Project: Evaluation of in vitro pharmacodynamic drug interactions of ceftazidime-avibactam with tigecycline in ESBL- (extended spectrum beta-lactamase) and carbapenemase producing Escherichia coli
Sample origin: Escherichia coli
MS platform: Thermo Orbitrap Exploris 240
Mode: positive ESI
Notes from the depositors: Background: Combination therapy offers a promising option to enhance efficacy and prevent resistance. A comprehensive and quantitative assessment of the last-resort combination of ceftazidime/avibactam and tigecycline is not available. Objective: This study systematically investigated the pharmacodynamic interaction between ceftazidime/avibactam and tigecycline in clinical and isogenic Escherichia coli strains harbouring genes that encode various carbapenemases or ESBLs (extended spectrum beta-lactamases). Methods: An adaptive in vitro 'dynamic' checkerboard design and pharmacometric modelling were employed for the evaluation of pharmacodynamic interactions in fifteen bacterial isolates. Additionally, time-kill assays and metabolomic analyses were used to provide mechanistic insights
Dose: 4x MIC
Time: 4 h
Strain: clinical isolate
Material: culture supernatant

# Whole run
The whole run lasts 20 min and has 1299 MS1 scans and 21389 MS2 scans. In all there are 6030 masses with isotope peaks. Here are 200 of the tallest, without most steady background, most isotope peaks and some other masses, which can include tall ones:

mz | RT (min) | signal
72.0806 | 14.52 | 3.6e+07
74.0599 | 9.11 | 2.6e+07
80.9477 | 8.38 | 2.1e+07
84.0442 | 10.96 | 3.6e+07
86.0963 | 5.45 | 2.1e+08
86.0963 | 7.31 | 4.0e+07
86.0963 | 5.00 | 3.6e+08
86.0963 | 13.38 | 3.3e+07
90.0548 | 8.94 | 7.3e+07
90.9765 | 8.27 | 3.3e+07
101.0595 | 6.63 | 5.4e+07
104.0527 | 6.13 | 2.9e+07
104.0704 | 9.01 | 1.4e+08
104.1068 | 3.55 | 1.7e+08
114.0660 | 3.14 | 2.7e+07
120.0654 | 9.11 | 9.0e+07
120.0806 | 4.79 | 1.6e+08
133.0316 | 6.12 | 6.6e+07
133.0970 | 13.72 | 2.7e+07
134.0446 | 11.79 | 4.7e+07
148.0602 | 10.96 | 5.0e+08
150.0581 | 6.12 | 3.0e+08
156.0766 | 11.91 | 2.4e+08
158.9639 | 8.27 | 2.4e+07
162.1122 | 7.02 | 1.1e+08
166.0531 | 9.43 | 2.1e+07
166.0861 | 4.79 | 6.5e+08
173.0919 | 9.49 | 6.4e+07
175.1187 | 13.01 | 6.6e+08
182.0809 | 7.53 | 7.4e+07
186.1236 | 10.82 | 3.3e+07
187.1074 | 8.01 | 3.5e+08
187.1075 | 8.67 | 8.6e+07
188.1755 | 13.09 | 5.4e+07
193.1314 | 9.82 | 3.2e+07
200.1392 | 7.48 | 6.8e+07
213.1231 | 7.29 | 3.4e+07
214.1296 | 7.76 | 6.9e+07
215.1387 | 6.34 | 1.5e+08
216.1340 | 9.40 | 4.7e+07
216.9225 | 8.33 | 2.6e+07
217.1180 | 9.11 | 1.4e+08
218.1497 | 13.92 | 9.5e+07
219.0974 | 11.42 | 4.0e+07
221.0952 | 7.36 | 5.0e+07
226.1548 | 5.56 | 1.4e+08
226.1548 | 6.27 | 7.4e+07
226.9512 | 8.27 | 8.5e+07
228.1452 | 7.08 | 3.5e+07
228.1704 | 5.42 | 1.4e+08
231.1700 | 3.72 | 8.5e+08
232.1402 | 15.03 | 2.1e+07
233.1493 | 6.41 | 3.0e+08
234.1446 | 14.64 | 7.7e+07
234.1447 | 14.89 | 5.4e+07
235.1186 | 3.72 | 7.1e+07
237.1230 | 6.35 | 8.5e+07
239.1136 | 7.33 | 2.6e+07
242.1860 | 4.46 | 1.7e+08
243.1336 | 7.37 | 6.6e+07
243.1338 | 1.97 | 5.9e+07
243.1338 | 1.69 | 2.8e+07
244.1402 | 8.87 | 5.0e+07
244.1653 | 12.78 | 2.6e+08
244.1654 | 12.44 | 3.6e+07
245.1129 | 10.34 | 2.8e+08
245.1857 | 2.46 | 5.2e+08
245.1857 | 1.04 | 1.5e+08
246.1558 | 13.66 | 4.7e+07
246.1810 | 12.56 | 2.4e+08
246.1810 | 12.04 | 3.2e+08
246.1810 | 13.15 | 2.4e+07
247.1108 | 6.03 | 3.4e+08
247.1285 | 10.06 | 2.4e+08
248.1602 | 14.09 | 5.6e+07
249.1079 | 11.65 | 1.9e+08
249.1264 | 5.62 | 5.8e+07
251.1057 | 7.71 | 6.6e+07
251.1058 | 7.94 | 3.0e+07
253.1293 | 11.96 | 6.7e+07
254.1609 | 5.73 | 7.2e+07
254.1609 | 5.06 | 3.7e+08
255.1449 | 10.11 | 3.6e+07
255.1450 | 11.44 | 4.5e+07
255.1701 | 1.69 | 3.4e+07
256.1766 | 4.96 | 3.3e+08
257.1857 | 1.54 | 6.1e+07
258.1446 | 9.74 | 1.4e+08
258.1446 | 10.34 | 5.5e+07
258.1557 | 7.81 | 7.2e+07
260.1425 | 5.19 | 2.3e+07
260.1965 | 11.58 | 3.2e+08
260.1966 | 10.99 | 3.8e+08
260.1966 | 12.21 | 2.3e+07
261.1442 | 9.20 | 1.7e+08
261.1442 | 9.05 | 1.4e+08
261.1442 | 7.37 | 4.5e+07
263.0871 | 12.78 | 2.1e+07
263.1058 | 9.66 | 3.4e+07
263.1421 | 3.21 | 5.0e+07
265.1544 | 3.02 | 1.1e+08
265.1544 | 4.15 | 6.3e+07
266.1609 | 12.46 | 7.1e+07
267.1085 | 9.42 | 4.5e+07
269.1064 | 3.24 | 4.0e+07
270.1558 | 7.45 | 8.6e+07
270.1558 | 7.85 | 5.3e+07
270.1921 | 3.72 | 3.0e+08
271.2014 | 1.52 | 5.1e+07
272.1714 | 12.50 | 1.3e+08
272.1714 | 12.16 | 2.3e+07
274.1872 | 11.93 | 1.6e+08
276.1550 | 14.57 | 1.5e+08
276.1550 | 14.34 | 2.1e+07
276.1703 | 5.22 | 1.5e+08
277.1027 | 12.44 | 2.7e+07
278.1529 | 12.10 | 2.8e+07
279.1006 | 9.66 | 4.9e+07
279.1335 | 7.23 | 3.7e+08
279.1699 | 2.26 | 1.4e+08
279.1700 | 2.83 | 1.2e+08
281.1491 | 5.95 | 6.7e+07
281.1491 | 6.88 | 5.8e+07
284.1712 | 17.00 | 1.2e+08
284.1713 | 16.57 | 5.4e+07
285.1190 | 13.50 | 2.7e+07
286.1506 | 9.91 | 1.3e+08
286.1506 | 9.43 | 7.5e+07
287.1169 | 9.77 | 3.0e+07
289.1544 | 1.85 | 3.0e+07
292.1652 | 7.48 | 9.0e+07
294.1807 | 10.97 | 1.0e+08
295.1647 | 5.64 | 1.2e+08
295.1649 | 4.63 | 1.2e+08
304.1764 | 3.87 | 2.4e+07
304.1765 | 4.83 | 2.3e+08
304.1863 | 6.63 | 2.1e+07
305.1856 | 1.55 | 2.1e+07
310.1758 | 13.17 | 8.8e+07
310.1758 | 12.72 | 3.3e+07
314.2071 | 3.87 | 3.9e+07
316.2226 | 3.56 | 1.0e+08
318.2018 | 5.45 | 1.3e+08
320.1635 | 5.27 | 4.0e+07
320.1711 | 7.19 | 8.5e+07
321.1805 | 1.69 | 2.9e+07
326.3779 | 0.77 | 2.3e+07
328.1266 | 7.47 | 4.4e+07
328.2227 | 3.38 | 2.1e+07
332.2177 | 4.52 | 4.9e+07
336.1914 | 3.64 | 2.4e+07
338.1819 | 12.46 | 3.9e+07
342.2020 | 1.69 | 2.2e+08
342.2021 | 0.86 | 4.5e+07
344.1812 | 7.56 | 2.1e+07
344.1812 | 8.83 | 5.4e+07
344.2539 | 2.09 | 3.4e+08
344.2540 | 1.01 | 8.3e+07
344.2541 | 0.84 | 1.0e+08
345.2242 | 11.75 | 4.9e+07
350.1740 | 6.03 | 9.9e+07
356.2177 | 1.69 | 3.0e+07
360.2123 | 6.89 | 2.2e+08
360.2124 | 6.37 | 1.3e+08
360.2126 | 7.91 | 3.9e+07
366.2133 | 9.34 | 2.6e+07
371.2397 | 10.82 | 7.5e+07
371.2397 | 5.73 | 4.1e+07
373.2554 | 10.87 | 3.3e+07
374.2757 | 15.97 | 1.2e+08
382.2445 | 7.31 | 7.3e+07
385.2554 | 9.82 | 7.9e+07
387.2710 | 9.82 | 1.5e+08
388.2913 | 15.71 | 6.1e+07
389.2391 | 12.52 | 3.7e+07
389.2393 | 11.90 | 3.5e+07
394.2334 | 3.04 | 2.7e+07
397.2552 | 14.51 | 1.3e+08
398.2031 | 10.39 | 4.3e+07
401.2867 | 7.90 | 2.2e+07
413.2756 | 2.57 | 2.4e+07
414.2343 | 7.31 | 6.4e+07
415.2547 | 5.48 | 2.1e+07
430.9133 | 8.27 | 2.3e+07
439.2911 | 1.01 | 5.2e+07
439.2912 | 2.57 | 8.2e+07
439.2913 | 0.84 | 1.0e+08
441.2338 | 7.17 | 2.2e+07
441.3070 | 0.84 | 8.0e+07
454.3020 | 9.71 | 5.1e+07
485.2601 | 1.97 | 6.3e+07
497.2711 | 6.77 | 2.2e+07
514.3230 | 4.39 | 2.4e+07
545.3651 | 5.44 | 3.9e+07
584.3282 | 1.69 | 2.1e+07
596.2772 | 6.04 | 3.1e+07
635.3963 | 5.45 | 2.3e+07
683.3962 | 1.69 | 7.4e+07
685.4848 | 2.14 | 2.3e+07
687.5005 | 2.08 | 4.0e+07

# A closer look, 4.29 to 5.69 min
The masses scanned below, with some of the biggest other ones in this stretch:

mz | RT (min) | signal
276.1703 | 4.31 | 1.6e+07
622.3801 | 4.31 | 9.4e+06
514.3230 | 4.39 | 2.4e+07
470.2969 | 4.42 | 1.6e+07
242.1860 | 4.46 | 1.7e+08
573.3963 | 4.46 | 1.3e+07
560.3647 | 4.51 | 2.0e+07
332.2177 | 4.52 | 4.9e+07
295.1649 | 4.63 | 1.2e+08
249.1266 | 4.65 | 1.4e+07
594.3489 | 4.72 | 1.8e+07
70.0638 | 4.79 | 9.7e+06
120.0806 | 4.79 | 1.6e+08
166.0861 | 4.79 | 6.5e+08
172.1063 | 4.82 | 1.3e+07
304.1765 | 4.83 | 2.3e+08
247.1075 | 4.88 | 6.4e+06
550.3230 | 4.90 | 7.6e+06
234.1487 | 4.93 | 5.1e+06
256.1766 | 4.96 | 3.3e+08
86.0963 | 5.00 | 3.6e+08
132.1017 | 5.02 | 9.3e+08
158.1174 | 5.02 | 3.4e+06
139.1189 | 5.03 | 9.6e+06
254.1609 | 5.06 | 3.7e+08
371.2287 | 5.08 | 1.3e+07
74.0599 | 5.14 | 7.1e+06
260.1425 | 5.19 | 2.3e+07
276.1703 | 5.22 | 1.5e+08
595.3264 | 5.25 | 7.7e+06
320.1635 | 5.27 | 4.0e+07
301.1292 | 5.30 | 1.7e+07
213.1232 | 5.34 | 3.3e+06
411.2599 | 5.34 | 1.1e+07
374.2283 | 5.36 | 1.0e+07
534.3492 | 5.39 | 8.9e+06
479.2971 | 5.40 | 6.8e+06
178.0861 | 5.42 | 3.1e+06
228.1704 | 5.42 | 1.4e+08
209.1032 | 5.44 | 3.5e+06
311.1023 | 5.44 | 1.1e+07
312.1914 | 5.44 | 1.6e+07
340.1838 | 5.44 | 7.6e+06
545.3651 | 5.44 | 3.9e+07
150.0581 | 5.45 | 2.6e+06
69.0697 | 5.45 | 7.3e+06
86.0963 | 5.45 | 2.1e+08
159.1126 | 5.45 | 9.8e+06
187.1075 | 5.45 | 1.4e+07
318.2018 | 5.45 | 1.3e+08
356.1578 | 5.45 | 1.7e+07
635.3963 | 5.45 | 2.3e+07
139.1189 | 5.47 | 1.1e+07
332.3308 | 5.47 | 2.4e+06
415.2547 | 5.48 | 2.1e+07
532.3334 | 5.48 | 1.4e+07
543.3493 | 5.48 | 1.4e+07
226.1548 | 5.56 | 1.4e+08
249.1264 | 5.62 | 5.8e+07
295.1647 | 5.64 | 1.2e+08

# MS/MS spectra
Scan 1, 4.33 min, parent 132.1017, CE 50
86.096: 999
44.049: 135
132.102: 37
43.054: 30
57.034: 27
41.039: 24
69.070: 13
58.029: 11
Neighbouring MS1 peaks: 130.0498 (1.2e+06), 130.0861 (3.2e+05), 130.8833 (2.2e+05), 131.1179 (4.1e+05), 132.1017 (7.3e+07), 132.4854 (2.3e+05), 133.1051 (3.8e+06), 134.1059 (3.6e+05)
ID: Level 3: C6H13NO2 | [M+H]+ | Leucine or isomer | NC(CC(C)C)C(=O)O The isomer Norleucine (CCCCC(N)C(=O)O) fits about as well. Compound class: Organic acids and derivatives > Carboxylic acids and derivatives.
Peak formulas, by exact mass:
- 41.039 C3H5+
- 43.054 C3H7+
- 44.049 C2H6N+
- 69.070 C5H9+
- 86.096 C5H12N+
- 132.102 precursor

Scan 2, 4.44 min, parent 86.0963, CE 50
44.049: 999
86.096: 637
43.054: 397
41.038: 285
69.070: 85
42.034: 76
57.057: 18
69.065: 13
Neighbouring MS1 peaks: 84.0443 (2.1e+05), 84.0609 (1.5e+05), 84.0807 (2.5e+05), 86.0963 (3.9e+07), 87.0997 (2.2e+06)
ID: Comes out with scan 1, whose fragments include this mass, so it may be a piece formed before the scan. Going by this scan only: Ion formula C5H12N+; adduct and structure open. (p = 1.00).
Peak formulas, by exact mass:
- 41.038 C3H5+
- 42.034 C2H4N+
- 43.054 C3H7+
- 44.049 C2H6N+
- 69.070 C5H9+
- 86.096 precursor

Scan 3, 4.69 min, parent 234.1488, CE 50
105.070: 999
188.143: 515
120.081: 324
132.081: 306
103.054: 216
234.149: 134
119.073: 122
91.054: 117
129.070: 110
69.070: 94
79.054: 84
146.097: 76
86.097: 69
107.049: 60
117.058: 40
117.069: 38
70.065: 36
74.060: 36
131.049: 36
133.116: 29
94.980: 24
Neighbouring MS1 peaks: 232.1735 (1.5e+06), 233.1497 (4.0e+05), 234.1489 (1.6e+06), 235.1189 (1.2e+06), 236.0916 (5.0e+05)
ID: Ion formula C14H20NO2+; adduct and structure open. (p = 1.00).
Peak formulas, by exact mass:
- 69.070 C5H9+
- 79.054 C6H7+
- 86.097 C5H12N+
- 91.054 C7H7+
- 103.054 C8H7+
- 105.070 C8H9+
- 107.049 C7H7O+
- 119.073 C8H9N+•
- 120.081 C8H10N+
- 129.070 C10H9+
- 132.081 C9H10N+
- 146.097 C10H12N+
- 188.143 C13H18N+
- 234.149 precursor

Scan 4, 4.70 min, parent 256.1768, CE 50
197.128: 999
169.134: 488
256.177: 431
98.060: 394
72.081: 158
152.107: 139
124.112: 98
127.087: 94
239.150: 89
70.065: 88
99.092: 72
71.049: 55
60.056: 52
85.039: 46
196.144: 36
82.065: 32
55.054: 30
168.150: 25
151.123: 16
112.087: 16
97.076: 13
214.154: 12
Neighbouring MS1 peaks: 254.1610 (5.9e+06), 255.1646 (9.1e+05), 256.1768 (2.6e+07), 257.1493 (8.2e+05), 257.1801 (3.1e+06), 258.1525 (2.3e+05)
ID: Likely formula C11H21N5O2 ([M+H]+, ion C11H22N5O2+). (p = 0.99). Likely class: Carboxylic acids and derivatives.
Peak formulas, by exact mass:
- 70.065 C4H8N+
- 71.049 C4H7O+
- 72.081 C4H10N+
- 85.039 C3H5N2O+
- 98.060 C5H8NO+
- 99.092 C5H11N2+
- 124.112 C8H14N+
- 127.087 C6H11N2O+
- 152.107 C9H14NO+
- 169.134 C9H17N2O+
- 197.128 C10H17N2O2+
- 239.150 C11H19N4O2+
- 256.177 precursor
Chance of each structure for C11H21N5O2 [M+H]+:
- 20% CC(C)C1NC(=O)C(CCCNC(=N)N)NC1=O (in silico)
- 80% other

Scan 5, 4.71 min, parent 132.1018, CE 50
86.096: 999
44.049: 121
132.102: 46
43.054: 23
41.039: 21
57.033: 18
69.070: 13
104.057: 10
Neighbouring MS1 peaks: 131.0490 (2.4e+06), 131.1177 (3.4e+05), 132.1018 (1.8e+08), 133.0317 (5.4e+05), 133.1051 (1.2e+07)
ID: Tentative: Leucine (C6H13NO2, [M+H]+), CC(C)CC(N)C(=O)O, or a close isomer. Ambiguous: Norleucine (CCCCC(N)C(=O)O) fits too. (Organic acids and derivatives > Carboxylic acids and derivatives).
Peak formulas, by exact mass:
- 41.039 C3H5+
- 43.054 C3H7+
- 44.049 C2H6N+
- 69.070 C5H9+
- 86.096 C5H12N+
- 132.102 precursor

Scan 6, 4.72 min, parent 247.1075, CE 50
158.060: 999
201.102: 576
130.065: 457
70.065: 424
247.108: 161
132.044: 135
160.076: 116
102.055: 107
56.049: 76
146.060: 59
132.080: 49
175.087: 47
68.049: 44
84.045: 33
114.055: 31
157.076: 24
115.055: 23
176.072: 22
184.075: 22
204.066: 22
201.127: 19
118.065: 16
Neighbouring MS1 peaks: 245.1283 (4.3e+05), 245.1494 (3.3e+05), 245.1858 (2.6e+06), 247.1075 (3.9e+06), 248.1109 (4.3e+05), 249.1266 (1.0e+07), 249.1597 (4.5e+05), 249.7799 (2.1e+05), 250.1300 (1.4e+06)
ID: Likely formula C13H14N2O3 ([M+H]+, ion C13H15N2O3+). (p = 0.97). Likely class: Carboxylic acids and derivatives.
Peak formulas, by exact mass:
- 56.049 C3H6N+
- 68.049 C4H6N+
- 70.065 C4H8N+
- 102.055 C4H8NO2+
- 130.065 C9H8N+
- 132.044 C8H6NO+
- 132.080 C9H10N+
- 146.060 C9H8NO+
- 158.060 C10H8NO+
- 160.076 C10H10NO+
- 175.087 C10H11N2O+
- 201.102 C12H13N2O+
- 247.108 precursor
Chance of each structure for C13H14N2O3 [M+H]+:
- 10% CC1NC(C(=O)O)CC12C(=O)Nc1ccccc12 (in silico)
- 3% CC1NC(C)C2(OC1=O)C(=O)Nc1ccccc12 (in silico)
- 87% other

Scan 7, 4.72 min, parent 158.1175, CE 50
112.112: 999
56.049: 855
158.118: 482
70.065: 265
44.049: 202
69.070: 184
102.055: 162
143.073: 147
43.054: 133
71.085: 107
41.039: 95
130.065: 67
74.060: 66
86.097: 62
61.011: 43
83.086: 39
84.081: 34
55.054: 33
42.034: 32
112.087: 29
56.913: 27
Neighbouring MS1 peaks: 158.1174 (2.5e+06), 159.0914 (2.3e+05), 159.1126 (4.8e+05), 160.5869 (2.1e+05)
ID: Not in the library, but it fragments like tert-leucine (CC(C)(C)C(N)C(=O)O) offset by +26.0157 = +C2H2. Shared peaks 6, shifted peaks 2. Likely C8H15NO2, observed as [M+H]+. The link is tentative.
Peak formulas, by exact mass:
- 41.039 C3H5+
- 42.034 C2H4N+
- 44.049 C2H6N+
- 56.049 C3H6N+
- 69.070 C5H9+
- 70.065 C4H8N+
- 84.081 C5H10N+
- 86.097 C5H12N+
- 112.112 C7H14N+
- 158.118 precursor

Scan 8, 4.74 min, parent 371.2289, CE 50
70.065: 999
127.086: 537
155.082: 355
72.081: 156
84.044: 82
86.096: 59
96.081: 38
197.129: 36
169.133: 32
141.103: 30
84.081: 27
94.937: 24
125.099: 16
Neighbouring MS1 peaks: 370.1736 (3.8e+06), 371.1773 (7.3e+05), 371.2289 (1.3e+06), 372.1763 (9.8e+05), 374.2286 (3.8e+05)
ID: Likely formula C17H30N4O5 ([M+H]+, ion C17H31N4O5+). (p = 1.00). Likely class: Polypeptides.
Peak formulas, by exact mass:
- 70.065 C4H8N+
- 72.081 C4H10N+
- 84.044 C4H6NO+
- 86.096 C5H12N+
- 127.086 C6H11N2O+
- 155.082 C7H11N2O2+
Chance of each structure for C17H30N4O5 [M+H]+:
- 22% CC(C)C(NC(=O)C(NC(=O)C1CCCN1C(=O)CN)C(C)C)C(=O)O (in silico)
- 78% other

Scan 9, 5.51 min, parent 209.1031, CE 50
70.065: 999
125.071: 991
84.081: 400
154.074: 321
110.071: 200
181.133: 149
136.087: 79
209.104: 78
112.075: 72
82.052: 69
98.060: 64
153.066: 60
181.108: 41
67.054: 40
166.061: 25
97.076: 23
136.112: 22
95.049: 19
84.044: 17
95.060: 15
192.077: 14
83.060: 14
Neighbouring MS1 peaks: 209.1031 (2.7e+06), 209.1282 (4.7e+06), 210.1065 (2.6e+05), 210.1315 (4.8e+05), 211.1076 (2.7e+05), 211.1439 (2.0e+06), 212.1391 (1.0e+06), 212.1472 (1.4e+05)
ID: Ion formula C9H13N4O2+; adduct and structure open. (p = 0.99). Likely class: Carboxylic acids and derivatives.
Peak formulas, by exact mass:
- 67.054 C5H7+
- 70.065 C4H8N+
- 84.081 C5H10N+
- 98.060 C5H8NO+
- 110.071 C5H8N3+
- 112.075 C6H10NO+
- 125.071 C6H9N2O+
- 136.087 C7H10N3+
- 153.066 C7H9N2O2+
- 154.074 C7H10N2O2+•
- 181.108 C8H13N4O+
- 209.104 precursor

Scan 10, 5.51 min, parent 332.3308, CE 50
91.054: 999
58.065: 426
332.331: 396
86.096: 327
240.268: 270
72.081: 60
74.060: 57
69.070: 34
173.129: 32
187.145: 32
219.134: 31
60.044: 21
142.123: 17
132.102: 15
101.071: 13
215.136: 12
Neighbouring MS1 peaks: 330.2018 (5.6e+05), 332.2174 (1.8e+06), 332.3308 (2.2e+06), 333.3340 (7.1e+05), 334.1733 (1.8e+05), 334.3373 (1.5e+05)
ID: Ion formula C23H42N+; adduct and structure open. (p = 1.00). Likely class: Benzene and substituted derivatives.
Peak formulas, by exact mass:
- 58.065 C3H8N+
- 72.081 C4H10N+
- 86.096 C5H12N+
- 91.054 C7H7+
- 240.268 C16H34N+
- 332.331 precursor

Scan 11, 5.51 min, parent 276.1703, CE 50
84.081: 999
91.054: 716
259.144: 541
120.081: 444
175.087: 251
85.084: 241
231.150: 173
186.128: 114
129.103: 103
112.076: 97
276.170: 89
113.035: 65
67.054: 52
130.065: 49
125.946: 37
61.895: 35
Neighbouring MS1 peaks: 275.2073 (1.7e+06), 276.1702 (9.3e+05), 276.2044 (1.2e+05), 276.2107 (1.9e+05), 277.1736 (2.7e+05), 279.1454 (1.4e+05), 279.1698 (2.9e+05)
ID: Likely formula C15H21N3O2 ([M+H]+, ion C15H22N3O2+). (p = 0.96). Likely class: Carboxylic acids and derivatives.
Peak formulas, by exact mass:
- 67.054 C5H7+
- 84.081 C5H10N+
- 91.054 C7H7+
- 112.076 C6H10NO+
- 113.035 C4H5N2O2+
- 120.081 C8H10N+
- 129.103 C6H13N2O+
- 130.065 C9H8N+
- 175.087 C10H11N2O+
- 186.128 C13H16N+
- 231.150 C14H19N2O+
- 259.144 C15H19N2O2+
- 276.170 precursor
Chance of each structure for C15H21N3O2 [M+H]+:
- 17% 3-(4-aminobutyl)-6-benzylpiperazine-2,5-dione, NCCCCC1NC(=O)C(Cc2ccccc2)NC1=O
- 5% CC(C)(N)CC1NC(=O)C(Cc2ccccc2)NC1=O (in silico)
- 78% other

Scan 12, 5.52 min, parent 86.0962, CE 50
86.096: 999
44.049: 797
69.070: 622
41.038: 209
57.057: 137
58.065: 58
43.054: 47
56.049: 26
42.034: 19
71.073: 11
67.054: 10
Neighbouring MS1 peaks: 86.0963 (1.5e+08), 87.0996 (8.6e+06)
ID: Ion formula C5H12N+; adduct and structure open. (p = 1.00).
Peak formulas, by exact mass:
- 41.038 C3H5+
- 43.054 C3H7+
- 44.049 C2H6N+
- 58.065 C3H8N+
- 69.070 C5H9+
- 86.096 precursor

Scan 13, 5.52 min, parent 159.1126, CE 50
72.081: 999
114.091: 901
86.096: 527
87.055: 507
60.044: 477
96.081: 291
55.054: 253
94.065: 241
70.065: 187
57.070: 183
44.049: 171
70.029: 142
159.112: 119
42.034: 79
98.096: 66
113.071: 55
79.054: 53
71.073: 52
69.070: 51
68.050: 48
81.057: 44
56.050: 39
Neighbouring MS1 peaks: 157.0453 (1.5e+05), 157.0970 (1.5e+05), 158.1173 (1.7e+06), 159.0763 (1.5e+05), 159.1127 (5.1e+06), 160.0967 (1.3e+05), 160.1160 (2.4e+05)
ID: Ion formula C7H15N2O2+; adduct and structure open. (p = 1.00). Likely class: Carboxylic acids and derivatives.
Peak formulas, by exact mass:
- 42.034 C2H4N+
- 44.049 C2H6N+
- 55.054 C4H7+
- 57.070 C4H9+
- 60.044 C2H6NO+
- 68.050 C4H6N+
- 69.070 C5H9+
- 70.029 C3H4NO+
- 70.065 C4H8N+
- 72.081 C4H10N+
- 79.054 C6H7+
- 86.096 C5H12N+
- 87.055 C3H7N2O+
- 94.065 C6H8N+
- 96.081 C6H10N+
- 98.096 C6H12N+
- 113.071 C5H9N2O+
- 114.091 C6H12NO+
- 159.112 precursor

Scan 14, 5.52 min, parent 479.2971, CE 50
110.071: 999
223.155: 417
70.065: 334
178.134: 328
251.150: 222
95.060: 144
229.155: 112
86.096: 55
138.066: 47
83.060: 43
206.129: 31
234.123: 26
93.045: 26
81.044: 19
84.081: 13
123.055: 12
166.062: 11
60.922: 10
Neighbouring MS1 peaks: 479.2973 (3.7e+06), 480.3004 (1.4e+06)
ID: Ion formula C23H39N6O5+; adduct and structure open. (p = 1.00). Likely class: Polypeptides.
Peak formulas, by exact mass:
- 70.065 C4H8N+
- 83.060 C4H7N2+
- 86.096 C5H12N+
- 95.060 C5H7N2+
- 110.071 C5H8N3+
- 138.066 C6H8N3O+
- 178.134 C10H16N3+
- 223.155 C11H19N4O+
- 229.155 C11H21N2O3+
- 251.150 C12H19N4O2+

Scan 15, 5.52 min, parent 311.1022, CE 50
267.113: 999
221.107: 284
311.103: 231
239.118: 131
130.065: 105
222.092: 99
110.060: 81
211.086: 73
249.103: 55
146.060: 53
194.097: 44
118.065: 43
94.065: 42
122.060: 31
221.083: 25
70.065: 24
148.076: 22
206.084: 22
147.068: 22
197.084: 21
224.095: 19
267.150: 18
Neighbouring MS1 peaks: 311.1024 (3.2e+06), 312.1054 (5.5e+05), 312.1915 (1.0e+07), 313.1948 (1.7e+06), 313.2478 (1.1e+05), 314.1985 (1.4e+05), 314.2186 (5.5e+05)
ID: Likely formula C17H14N2O4 ([M+H]+, ion C17H15N2O4+). (p = 0.73).
Peak formulas, by exact mass:
- 94.065 C6H8N+
- 110.060 C6H8NO+
- 118.065 C8H8N+
- 130.065 C9H8N+
- 146.060 C9H8NO+
- 194.097 C14H12N+
- 211.086 C13H11N2O+
- 221.107 C15H13N2+
- 222.092 C15H12NO+
- 239.118 C15H15N2O+
- 249.103 C16H13N2O+
- 267.113 C16H15N2O2+
- 311.103 precursor

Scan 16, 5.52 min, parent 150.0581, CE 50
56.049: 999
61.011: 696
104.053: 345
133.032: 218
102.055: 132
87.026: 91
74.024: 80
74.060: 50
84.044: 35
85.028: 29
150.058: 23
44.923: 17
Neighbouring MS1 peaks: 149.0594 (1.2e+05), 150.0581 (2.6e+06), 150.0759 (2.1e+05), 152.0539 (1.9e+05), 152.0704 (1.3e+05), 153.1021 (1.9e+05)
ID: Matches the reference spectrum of Methionine. Formula C5H11NO2S, ion [M+H]+, structure CSCCC(N)C(=O)O. (Organic acids and derivatives > Carboxylic acids and derivatives).
Peak formulas, by exact mass:
- 56.049 C3H6N+
- 61.011 C2H5S+
- 74.024 C2H4NO2+
- 74.060 C3H8NO+
- 84.044 C4H6NO+
- 85.028 C4H5O2+
- 87.026 C4H7S+
- 102.055 C4H8NO2+
- 104.053 C4H10NS+
- 133.032 C5H9O2S+
- 150.058 precursor

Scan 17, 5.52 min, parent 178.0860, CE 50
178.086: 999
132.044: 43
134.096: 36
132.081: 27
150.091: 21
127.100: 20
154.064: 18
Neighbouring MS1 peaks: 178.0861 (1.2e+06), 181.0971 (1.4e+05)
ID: Ion formula C10H12NO2+; adduct and structure open. Possibly formed in the source. (p = 1.00).
Peak formulas, by exact mass:
- 132.044 C8H6NO+
- 132.081 C9H10N+
- 134.096 C9H12N+
- 150.091 C9H12NO+
- 178.086 precursor

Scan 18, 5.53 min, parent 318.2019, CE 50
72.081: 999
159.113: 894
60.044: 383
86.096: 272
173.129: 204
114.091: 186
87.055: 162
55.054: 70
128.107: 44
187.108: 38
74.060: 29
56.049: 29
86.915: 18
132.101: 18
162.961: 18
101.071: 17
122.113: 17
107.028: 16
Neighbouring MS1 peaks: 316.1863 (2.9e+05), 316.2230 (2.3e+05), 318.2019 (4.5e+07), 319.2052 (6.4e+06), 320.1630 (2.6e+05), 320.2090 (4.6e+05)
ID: Likely formula C14H27N3O5 ([M+H]+, ion C14H28N3O5+). (p = 1.00). Likely class: Carboxylic acids and derivatives.
Peak formulas, by exact mass:
- 55.054 C4H7+
- 60.044 C2H6NO+
- 72.081 C4H10N+
- 86.096 C5H12N+
- 87.055 C3H7N2O+
- 114.091 C6H12NO+
- 128.107 C7H14NO+
- 159.113 C7H15N2O2+
- 173.129 C8H17N2O2+
Chance of each structure for C14H27N3O5 [M+H]+:
- 12% Ser-Val-Leu, CC(C)CC(NC(=O)C(NC(=O)C(N)CO)C(C)C)C(=O)O
- 6% Ser-Leu-Val, CC(C)CC(NC(=O)C(N)CO)C(=O)NC(C(=O)O)C(C)C
- 4% Ser-Val-Ile, CCC(C)C(NC(=O)C(NC(=O)C(N)CO)C(C)C)C(=O)O
- 78% other

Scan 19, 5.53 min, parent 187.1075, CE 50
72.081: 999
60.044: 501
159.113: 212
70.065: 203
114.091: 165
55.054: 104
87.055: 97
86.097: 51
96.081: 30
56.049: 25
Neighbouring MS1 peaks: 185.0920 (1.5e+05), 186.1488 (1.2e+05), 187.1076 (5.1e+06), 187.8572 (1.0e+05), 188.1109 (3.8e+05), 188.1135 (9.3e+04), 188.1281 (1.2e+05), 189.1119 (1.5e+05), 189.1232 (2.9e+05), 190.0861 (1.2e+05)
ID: Ion formula C8H15N2O3+; adduct and structure open. (p = 1.00). Likely class: Carboxylic acids and derivatives.
Peak formulas, by exact mass:
- 55.054 C4H7+
- 60.044 C2H6NO+
- 70.065 C4H8N+
- 72.081 C4H10N+
- 86.097 C5H12N+
- 87.055 C3H7N2O+
- 114.091 C6H12NO+
- 159.113 C7H15N2O2+

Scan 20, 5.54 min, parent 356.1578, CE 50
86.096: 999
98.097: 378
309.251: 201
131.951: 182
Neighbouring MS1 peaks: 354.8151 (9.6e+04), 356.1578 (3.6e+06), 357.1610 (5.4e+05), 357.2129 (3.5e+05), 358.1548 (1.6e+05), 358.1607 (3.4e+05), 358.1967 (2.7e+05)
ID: Comes out with scan 18, and together they fit one molecule, C14H27N3O5, as [M+H]+ there and [M+K]+ here. That would make the ion C14H27KN3O5+.
Peak formulas, by exact mass:
- 86.096 C5H12N+
- 98.097 C6H12N+

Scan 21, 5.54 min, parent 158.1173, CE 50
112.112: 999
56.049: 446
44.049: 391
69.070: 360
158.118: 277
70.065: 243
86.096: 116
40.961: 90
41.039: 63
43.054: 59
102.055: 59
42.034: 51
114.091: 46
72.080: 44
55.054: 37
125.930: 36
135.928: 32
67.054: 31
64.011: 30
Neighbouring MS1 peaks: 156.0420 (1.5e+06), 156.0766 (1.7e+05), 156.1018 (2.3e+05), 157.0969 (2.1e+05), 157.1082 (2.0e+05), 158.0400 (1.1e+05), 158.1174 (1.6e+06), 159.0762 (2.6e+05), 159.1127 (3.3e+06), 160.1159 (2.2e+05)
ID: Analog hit: Azepane-2-carboxylic acid | O=C(O)C1CCCCCN1 | [M+H]+ | delta +14.0157 | +CH2. (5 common, 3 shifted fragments) Ion C8H16NO2+, neutral C8H15NO2. Suggests one more CH2 (methylated form or homolog). Treat the relationship as a lead only.
Peak formulas, by exact mass:
- 41.039 C3H5+
- 42.034 C2H4N+
- 44.049 C2H6N+
- 55.054 C4H7+
- 56.049 C3H6N+
- 67.054 C5H7+
- 69.070 C5H9+
- 70.065 C4H8N+
- 112.112 C7H14N+
- 158.118 precursor

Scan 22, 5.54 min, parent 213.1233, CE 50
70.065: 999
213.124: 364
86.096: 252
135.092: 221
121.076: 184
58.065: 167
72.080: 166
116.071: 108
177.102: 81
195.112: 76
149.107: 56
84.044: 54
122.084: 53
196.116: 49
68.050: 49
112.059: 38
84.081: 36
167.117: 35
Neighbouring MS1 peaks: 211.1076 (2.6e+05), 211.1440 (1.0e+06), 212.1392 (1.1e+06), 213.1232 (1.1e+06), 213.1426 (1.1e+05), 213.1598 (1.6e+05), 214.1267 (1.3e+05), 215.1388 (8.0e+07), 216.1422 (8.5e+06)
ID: Ion formula C10H17N2O3+; adduct and structure open. (p = 1.00). Likely class: Carboxylic acids and derivatives. Possibly formed in the source.
Peak formulas, by exact mass:
- 58.065 C3H8N+
- 68.050 C4H6N+
- 70.065 C4H8N+
- 72.080 C4H10N+
- 84.044 C4H6NO+
- 86.096 C5H12N+
- 116.071 C5H10NO2+
- 121.076 C7H9N2+
- 135.092 C8H11N2+
- 149.107 C9H13N2+
- 177.102 C10H13N2O+
- 195.112 C10H15N2O2+
- 213.124 precursor

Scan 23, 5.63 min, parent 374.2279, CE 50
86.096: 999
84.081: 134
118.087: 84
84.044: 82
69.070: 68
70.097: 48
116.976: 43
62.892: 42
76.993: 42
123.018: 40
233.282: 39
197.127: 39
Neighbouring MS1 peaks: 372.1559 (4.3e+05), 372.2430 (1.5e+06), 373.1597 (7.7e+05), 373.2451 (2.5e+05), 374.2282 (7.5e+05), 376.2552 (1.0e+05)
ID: Likely formula C17H31N3O6 ([M+H]+, ion C17H32N3O6+). (p = 0.98).
Peak formulas, by exact mass:
- 69.070 C5H9+
- 84.044 C4H6NO+
- 84.081 C5H10N+
- 86.096 C5H12N+
- 118.087 C5H12NO2+
Chance of each structure for C17H31N3O6 [M+H]+:
- 12% Ile-Ile-Glu, CCC(C)C(N)C(=O)NC(C(=O)NC(CCC(=O)O)C(=O)O)C(C)CC
- 5% Ile-Leu-Glu, CCC(C)C(N)C(=O)NC(CC(C)C)C(=O)NC(CCC(=O)O)C(=O)O
- 5% Ile-Glu-Ile, CCC(C)C(N)C(=O)NC(CCC(=O)O)C(=O)NC(C(=O)O)C(C)CC
- 4% Leu-Leu-Glu, CC(C)CC(N)C(=O)NC(CC(C)C)C(=O)NC(CCC(=O)O)C(=O)O
- 74% other

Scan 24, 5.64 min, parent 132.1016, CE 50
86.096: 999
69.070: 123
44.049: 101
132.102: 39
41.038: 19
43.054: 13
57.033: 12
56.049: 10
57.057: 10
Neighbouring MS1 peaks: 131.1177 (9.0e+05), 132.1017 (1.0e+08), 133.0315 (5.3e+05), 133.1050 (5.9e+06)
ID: Level 3: C6H13NO2 | [M+H]+ | Leucine or isomer | CC(C)CC(N)C(=O)O Alternative with the same formula: Norleucine (CCCCC(N)C(=O)O). Compound class: Carboxylic acids and derivatives.
Peak formulas, by exact mass:
- 41.038 C3H5+
- 43.054 C3H7+
- 44.049 C2H6N+
- 69.070 C5H9+
- 86.096 C5H12N+
- 132.102 precursor

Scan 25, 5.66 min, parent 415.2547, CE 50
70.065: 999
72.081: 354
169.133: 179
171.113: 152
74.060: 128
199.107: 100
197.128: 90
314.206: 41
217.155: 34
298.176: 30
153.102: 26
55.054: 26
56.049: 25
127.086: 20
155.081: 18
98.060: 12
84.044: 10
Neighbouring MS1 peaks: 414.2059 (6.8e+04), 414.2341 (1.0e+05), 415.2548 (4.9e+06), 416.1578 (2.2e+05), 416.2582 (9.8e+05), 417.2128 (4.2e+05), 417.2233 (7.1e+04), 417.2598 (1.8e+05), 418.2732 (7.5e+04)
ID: Likely formula C19H34N4O6 ([M+H]+, ion C19H35N4O6+). (p = 1.00). Likely class: Polypeptides.
Peak formulas, by exact mass:
- 70.065 C4H8N+
- 72.081 C4H10N+
- 74.060 C3H8NO+
- 169.133 C9H17N2O+
- 171.113 C8H15N2O2+
- 197.128 C10H17N2O2+
- 199.107 C9H15N2O3+
- 314.206 C15H28N3O4+
Chance of each structure for C19H34N4O6 [M+H]+:
- 21% CC(C)C(NC(=O)C(NC(=O)C1CCCN1C(=O)C(N)C(C)O)C(C)C)C(=O)O (in silico)
- 79% other

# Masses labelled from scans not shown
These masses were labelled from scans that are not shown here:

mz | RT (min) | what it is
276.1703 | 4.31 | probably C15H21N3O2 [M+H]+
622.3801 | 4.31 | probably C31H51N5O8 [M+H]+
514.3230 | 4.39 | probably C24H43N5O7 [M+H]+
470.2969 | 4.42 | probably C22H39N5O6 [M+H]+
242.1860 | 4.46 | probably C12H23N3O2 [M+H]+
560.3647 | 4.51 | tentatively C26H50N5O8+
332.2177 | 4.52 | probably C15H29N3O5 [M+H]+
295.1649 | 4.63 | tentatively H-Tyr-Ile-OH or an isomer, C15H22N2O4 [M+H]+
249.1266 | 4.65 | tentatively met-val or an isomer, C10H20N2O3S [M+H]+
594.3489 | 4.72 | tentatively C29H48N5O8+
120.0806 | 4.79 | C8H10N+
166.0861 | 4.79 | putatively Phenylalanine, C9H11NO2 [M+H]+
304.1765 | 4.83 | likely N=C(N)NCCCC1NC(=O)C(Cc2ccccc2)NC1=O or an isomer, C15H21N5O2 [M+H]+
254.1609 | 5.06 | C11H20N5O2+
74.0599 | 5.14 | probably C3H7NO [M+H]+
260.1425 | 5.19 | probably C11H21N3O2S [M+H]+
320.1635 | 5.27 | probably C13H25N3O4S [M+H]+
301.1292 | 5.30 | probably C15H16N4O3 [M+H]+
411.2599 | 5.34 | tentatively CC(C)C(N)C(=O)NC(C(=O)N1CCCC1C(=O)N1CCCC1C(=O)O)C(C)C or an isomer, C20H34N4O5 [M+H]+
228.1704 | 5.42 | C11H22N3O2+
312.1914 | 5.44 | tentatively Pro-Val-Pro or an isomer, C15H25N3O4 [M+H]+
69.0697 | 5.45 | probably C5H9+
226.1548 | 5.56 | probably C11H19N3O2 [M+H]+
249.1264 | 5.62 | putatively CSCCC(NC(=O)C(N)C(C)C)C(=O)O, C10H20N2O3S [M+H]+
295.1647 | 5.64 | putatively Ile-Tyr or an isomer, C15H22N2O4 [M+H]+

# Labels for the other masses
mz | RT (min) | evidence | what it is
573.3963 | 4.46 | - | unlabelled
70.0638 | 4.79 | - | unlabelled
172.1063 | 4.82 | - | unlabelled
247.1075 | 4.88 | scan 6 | probably C13H14N2O3 [M+H]+
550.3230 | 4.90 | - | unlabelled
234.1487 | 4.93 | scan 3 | C14H20NO2+
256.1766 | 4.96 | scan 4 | probably C11H21N5O2 [M+H]+
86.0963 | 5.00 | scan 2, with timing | C5H12N+, probably an in-source fragment of the molecule that gives 132.1017 (tentatively Leucine or an isomer)
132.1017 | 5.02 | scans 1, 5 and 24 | tentatively Leucine or an isomer, C6H13NO2 [M+H]+
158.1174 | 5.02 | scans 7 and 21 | probably C8H15NO2 [M+H]+
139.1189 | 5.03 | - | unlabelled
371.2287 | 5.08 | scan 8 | probably C17H30N4O5 [M+H]+
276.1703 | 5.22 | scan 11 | probably C15H21N3O2 [M+H]+
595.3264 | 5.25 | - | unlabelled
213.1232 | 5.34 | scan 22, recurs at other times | C10H17N2O3+ (perhaps background, or a peak's tail)
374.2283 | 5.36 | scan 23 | probably C17H31N3O6 [M+H]+
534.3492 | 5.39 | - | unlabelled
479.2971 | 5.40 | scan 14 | C23H39N6O5+
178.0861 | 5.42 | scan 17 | C10H12NO2+
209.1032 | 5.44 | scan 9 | C9H13N4O2+
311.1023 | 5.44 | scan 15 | probably C17H14N2O4 [M+H]+
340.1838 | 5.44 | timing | probably [M+Na]+ of the molecule that gives 318.2018 (C14H27N3O5)
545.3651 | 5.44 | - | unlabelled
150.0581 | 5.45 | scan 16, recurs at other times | putatively Methionine, C5H11NO2S [M+H]+ (perhaps background, or a peak's tail)
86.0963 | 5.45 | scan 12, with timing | C5H12N+, probably an in-source fragment of the molecule that gives 318.2018 (C14H27N3O5)
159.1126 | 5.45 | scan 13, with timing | C7H15N2O2+, probably an in-source fragment of the molecule that gives 318.2018 (C14H27N3O5)
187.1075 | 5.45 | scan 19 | C8H15N2O3+
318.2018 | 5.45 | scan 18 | probably C14H27N3O5 [M+H]+
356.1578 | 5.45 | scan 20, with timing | probably [M+K]+ of the molecule that gives 318.2018 (C14H27N3O5)
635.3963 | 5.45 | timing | probably [2M+H]+ of the molecule that gives 318.2018 (C14H27N3O5)
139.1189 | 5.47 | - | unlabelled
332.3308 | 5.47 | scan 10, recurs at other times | C23H42N+ (perhaps background, or a peak's tail)
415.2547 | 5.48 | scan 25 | probably C19H34N4O6 [M+H]+
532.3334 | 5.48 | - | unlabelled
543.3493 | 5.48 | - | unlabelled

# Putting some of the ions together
- At 5.02 min, 2 masses probably come from one molecule, tentatively Leucine or an isomer (C6H13NO2): 132.1017 [M+H]+ and 86.0963 fragment.
- At 5.45 min, 6 masses probably come from one molecule, C14H27N3O5: 318.2018 [M+H]+, 340.1838 [M+Na]+, 356.1578 [M+K]+, 635.3963 [2M+H]+, 86.0963 fragment and 159.1126 fragment.